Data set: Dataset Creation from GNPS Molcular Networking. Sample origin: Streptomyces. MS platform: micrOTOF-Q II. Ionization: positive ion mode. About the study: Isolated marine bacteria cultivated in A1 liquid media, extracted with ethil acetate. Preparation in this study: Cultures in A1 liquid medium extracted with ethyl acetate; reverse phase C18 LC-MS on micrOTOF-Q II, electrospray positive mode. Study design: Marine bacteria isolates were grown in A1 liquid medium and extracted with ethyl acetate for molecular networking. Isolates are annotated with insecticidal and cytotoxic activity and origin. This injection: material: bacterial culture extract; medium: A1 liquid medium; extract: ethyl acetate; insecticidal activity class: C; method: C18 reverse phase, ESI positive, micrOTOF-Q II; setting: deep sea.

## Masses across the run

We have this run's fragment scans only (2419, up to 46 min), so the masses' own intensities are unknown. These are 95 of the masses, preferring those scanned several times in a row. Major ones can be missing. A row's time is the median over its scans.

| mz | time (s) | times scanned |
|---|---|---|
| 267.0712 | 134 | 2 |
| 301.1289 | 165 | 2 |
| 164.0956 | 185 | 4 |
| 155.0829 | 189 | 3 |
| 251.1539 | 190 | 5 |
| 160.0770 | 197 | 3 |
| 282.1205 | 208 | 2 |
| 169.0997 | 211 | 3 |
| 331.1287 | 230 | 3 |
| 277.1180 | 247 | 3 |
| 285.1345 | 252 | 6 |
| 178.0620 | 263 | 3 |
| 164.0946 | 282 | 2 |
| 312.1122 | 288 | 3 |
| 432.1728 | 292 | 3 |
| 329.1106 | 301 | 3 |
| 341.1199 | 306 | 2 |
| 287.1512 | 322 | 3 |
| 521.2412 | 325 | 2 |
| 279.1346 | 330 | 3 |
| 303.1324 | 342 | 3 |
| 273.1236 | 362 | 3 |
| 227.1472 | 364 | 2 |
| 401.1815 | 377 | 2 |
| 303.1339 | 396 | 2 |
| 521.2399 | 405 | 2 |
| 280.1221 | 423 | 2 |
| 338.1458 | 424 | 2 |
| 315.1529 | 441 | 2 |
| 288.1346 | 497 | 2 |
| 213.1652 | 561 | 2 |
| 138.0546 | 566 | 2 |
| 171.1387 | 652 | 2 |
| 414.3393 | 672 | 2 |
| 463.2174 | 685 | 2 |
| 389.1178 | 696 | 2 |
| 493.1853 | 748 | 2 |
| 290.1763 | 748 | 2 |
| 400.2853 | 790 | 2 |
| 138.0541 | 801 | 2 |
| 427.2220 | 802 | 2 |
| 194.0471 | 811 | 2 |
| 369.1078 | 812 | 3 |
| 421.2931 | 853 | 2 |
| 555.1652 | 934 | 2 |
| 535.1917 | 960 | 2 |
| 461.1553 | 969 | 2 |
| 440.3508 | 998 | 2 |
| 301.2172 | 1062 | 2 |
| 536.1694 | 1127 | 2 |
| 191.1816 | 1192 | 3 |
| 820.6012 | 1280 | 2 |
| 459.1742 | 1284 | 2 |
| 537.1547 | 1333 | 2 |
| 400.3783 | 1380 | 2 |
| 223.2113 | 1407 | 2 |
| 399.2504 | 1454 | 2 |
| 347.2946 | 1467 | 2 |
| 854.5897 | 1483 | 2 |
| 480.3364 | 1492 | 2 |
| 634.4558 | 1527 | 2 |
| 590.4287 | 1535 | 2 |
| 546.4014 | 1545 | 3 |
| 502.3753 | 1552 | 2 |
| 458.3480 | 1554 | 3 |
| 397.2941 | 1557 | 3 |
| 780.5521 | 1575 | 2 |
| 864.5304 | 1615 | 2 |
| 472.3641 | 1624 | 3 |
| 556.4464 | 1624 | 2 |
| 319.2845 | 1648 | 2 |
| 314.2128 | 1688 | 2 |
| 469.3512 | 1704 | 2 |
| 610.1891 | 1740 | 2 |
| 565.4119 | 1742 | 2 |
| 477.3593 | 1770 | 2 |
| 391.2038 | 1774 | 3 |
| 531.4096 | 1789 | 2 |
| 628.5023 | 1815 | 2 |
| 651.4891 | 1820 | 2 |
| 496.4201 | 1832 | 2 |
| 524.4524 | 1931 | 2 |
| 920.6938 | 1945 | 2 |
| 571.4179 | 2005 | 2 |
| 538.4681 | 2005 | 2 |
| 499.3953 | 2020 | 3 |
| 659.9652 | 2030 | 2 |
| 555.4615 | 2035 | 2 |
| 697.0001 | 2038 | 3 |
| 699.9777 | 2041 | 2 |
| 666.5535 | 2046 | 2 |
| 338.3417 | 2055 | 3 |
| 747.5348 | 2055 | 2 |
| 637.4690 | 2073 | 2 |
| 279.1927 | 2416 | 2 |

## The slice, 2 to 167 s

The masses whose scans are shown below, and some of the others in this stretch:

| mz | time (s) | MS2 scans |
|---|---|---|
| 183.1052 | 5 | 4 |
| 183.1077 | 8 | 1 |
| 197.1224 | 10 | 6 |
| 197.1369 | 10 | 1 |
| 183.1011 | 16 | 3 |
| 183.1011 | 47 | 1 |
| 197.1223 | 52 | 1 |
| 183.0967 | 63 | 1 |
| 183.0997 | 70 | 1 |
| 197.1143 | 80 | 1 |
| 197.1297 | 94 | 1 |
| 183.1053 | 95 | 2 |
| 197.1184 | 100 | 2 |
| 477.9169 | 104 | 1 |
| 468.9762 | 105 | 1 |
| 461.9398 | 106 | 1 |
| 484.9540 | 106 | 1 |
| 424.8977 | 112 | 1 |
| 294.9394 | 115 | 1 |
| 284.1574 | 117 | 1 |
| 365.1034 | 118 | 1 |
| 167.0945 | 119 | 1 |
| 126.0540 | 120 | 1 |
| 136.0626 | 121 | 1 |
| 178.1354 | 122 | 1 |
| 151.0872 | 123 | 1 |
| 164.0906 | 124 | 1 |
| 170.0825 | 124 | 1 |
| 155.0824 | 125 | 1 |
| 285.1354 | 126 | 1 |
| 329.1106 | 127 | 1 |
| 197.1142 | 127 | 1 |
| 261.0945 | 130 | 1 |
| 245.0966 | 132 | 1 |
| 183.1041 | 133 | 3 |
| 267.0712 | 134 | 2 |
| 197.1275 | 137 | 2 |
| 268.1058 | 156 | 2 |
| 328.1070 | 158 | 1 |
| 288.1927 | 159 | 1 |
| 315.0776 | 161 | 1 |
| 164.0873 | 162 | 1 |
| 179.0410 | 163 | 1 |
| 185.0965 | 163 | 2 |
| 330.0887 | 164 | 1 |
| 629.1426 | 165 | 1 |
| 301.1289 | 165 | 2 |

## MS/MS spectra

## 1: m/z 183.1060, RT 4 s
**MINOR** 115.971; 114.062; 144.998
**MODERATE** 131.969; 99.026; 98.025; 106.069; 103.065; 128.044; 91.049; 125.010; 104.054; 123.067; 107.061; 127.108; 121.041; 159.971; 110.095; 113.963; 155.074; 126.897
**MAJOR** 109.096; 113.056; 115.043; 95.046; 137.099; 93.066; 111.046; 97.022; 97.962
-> Precursor loses CH2O2 to 137.099, C5H8 to 115.043. No formula scored well. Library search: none.

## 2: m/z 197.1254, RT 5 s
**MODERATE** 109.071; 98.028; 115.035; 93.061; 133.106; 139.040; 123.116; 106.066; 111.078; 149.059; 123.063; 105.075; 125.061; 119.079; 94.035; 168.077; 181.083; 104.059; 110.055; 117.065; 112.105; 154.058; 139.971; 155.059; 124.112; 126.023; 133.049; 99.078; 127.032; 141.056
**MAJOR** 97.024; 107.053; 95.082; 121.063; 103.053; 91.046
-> Precursor loses C6H6 to 119.079. Fragments with one fitting formula: 124.112 C8H14N+, 119.079 C4H11N2O2+. No formula scored well. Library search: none.

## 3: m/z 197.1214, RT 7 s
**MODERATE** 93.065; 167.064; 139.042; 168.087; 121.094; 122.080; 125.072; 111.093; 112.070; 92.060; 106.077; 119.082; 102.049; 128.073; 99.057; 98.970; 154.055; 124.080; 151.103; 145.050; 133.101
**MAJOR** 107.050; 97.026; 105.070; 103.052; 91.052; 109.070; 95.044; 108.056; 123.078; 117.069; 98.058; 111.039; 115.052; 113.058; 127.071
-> Fragments with one fitting formula: 122.080 C4H12NO3+. No formula scored well. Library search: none.

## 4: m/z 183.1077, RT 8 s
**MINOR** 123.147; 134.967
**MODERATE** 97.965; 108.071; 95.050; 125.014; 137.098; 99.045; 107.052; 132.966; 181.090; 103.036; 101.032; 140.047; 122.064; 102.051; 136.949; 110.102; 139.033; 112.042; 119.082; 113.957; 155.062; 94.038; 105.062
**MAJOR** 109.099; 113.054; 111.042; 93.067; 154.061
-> No formula scored well. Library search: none.

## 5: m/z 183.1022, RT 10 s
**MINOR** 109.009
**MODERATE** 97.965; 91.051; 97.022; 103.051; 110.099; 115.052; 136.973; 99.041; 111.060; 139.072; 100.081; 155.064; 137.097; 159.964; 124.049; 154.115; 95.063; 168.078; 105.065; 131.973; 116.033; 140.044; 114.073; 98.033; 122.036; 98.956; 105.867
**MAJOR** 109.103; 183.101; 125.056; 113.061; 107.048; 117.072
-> Best ion formula, uncertain: C10H15O3+. Much of the strong signal is not assigned to this ion.

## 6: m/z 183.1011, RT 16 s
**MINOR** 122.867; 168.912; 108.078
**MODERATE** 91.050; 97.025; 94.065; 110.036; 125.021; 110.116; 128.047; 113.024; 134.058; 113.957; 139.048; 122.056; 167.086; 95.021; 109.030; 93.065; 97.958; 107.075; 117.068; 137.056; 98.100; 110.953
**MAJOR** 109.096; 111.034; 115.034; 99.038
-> Fragments with one fitting formula: 113.024 C5H5O3+. No formula scored well. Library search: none.

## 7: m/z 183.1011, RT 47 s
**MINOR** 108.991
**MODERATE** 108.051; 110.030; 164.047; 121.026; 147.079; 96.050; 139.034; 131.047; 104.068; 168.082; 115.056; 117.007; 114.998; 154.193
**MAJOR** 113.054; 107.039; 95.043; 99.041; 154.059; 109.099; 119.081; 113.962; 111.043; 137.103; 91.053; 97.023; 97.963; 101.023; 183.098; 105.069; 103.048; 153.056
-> Best ion formula, uncertain: C10H15O3+. This spectrum alone may not be enough to confirm it. Much of the strong signal is not assigned to this ion.

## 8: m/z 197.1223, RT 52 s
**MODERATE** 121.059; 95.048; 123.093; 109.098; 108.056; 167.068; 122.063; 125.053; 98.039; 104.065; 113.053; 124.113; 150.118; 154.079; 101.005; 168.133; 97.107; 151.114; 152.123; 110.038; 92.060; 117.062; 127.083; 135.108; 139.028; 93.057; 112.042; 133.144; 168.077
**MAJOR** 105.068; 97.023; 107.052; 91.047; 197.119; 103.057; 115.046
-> Fragments with one fitting formula: 124.113 C8H14N+. No formula scored well. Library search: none.

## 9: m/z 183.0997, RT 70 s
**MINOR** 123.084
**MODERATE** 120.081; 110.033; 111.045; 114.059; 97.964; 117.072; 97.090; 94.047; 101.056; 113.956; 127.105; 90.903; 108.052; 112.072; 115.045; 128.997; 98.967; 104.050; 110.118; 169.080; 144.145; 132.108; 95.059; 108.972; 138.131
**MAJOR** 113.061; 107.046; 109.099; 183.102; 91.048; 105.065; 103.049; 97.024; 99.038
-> Precursor loses C2H2O3 to 109.099. Fragments with one fitting formula: 113.061 C6H9O2+, 110.033 C4H4N3O+. No formula scored well. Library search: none.

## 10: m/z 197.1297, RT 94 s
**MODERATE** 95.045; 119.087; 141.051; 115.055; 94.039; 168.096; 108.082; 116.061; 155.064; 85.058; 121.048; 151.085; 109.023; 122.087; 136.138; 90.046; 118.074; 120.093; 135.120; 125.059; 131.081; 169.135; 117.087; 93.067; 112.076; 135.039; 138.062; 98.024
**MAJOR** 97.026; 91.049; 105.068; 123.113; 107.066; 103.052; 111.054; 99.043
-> Precursor loses CO to 169.135. Fragments with one fitting formula: 169.135 C9H17N2O+, 108.082 C7H10N+, 98.024 C4H4NO2+. No formula scored well. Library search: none.

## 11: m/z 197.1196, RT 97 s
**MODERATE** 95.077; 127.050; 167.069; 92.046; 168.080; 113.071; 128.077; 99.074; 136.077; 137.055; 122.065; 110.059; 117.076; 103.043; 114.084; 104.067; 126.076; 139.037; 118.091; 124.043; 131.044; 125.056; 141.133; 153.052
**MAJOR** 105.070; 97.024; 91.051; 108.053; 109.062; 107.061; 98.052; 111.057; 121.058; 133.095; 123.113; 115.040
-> Best ion formula, uncertain: C11H17O3+. A better scan would help confirm this. Much of the strong signal is not assigned to this ion.

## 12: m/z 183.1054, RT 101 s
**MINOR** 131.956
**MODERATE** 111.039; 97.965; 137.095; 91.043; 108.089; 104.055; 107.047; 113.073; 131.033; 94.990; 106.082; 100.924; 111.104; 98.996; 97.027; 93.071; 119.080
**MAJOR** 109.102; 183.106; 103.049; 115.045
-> No formula scored well. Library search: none.

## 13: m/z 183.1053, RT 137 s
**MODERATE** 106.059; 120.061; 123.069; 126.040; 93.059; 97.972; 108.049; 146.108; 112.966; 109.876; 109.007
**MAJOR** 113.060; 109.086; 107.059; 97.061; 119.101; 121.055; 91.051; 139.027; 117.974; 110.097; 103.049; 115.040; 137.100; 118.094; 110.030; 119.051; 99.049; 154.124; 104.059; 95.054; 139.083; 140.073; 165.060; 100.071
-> Precursor loses CH2O2 to 137.100. No formula scored well. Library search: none.

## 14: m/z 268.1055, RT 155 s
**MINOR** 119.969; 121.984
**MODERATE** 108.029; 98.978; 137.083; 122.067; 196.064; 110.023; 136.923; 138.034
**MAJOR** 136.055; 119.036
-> The ion is C10H14N5O4+. A better scan would help confirm this.

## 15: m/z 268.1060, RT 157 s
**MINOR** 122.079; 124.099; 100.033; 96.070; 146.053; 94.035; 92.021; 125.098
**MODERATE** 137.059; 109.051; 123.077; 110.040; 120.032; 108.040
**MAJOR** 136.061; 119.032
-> Ion C10H14N5O4+, likely [M+H]+ of C10H13N5O4; structure open. (p = 0.96). Class: Purine nucleosides.
Peaks:
  m/z 136.061 C5H6N5+
  m/z 119.032 C4H7O4+

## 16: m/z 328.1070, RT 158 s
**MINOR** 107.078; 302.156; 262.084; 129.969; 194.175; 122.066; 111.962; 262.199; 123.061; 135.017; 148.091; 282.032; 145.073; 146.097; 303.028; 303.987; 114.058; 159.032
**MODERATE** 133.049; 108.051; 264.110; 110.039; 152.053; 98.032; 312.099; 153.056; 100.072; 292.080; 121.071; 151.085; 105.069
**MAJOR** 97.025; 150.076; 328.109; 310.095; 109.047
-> Precursor loses H2O to 310.095. No formula scored well. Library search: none.

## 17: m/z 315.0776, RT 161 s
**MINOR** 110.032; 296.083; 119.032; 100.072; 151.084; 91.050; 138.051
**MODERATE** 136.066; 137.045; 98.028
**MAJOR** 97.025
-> The ion is C11H15N4O5S+. (p = 0.96) Class: 5'-deoxyribonucleosides.

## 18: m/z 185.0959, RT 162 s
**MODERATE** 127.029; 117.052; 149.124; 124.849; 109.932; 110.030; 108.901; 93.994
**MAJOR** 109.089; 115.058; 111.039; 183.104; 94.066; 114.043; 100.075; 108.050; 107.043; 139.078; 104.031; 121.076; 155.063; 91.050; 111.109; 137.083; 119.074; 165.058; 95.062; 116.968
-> No formula scored well. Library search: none.

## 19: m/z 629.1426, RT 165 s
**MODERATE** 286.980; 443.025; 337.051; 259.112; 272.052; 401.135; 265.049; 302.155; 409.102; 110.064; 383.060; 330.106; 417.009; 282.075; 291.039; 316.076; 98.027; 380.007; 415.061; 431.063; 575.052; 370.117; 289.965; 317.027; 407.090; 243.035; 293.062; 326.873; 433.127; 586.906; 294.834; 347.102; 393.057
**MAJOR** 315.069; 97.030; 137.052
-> Ion C22H29N8O10S2+, likely [2M+H]+ of C11H14N4O5S; structure open. This ion alone may not settle the call. (p = 0.74)

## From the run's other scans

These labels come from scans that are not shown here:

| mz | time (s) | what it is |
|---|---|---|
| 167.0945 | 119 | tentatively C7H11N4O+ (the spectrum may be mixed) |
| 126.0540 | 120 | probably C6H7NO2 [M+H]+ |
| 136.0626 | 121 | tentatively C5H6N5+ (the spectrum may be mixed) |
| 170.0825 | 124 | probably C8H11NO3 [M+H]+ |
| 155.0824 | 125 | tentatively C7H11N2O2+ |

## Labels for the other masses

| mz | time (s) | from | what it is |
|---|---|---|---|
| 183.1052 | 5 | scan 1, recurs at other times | unknown (perhaps background, or a peak's tail) |
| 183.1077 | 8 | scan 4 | unknown |
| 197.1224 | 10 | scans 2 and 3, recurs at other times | unknown (perhaps background, or a peak's tail) |
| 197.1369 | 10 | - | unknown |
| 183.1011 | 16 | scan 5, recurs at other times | tentatively C10H15O3+ (the spectrum may be mixed) (perhaps background, or a peak's tail) |
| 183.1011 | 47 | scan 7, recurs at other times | tentatively C10H15O3+ (the spectrum may be mixed) (perhaps background, or a peak's tail) |
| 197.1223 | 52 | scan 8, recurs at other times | unknown (perhaps background, or a peak's tail) |
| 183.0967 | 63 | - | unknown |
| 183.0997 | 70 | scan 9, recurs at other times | unknown (perhaps background, or a peak's tail) |
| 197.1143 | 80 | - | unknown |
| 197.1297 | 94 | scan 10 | unknown |
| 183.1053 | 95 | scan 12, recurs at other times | unknown (perhaps background, or a peak's tail) |
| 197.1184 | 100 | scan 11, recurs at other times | tentatively C11H17O3+ (the spectrum may be mixed) (perhaps background, or a peak's tail) |
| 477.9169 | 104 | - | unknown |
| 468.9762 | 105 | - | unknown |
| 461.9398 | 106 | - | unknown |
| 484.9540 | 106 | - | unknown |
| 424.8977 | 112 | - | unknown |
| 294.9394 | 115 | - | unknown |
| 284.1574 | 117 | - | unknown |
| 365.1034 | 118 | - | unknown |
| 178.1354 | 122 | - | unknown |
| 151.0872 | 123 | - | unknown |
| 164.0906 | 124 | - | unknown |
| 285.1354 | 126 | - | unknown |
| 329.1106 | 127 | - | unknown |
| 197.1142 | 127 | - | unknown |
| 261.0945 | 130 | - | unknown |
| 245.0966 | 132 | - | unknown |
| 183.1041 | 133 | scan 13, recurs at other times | unknown (perhaps background, or a peak's tail) |
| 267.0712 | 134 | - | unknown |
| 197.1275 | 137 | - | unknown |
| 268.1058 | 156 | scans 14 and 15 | probably C10H13N5O4 [M+H]+ |
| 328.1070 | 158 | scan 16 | unknown |
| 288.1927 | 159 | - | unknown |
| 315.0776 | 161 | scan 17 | C11H15N4O5S+ |
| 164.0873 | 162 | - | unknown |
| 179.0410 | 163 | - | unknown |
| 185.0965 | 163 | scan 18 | unknown |
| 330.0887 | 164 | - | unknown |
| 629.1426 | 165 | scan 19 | probably C11H14N4O5S [2M+H]+ |
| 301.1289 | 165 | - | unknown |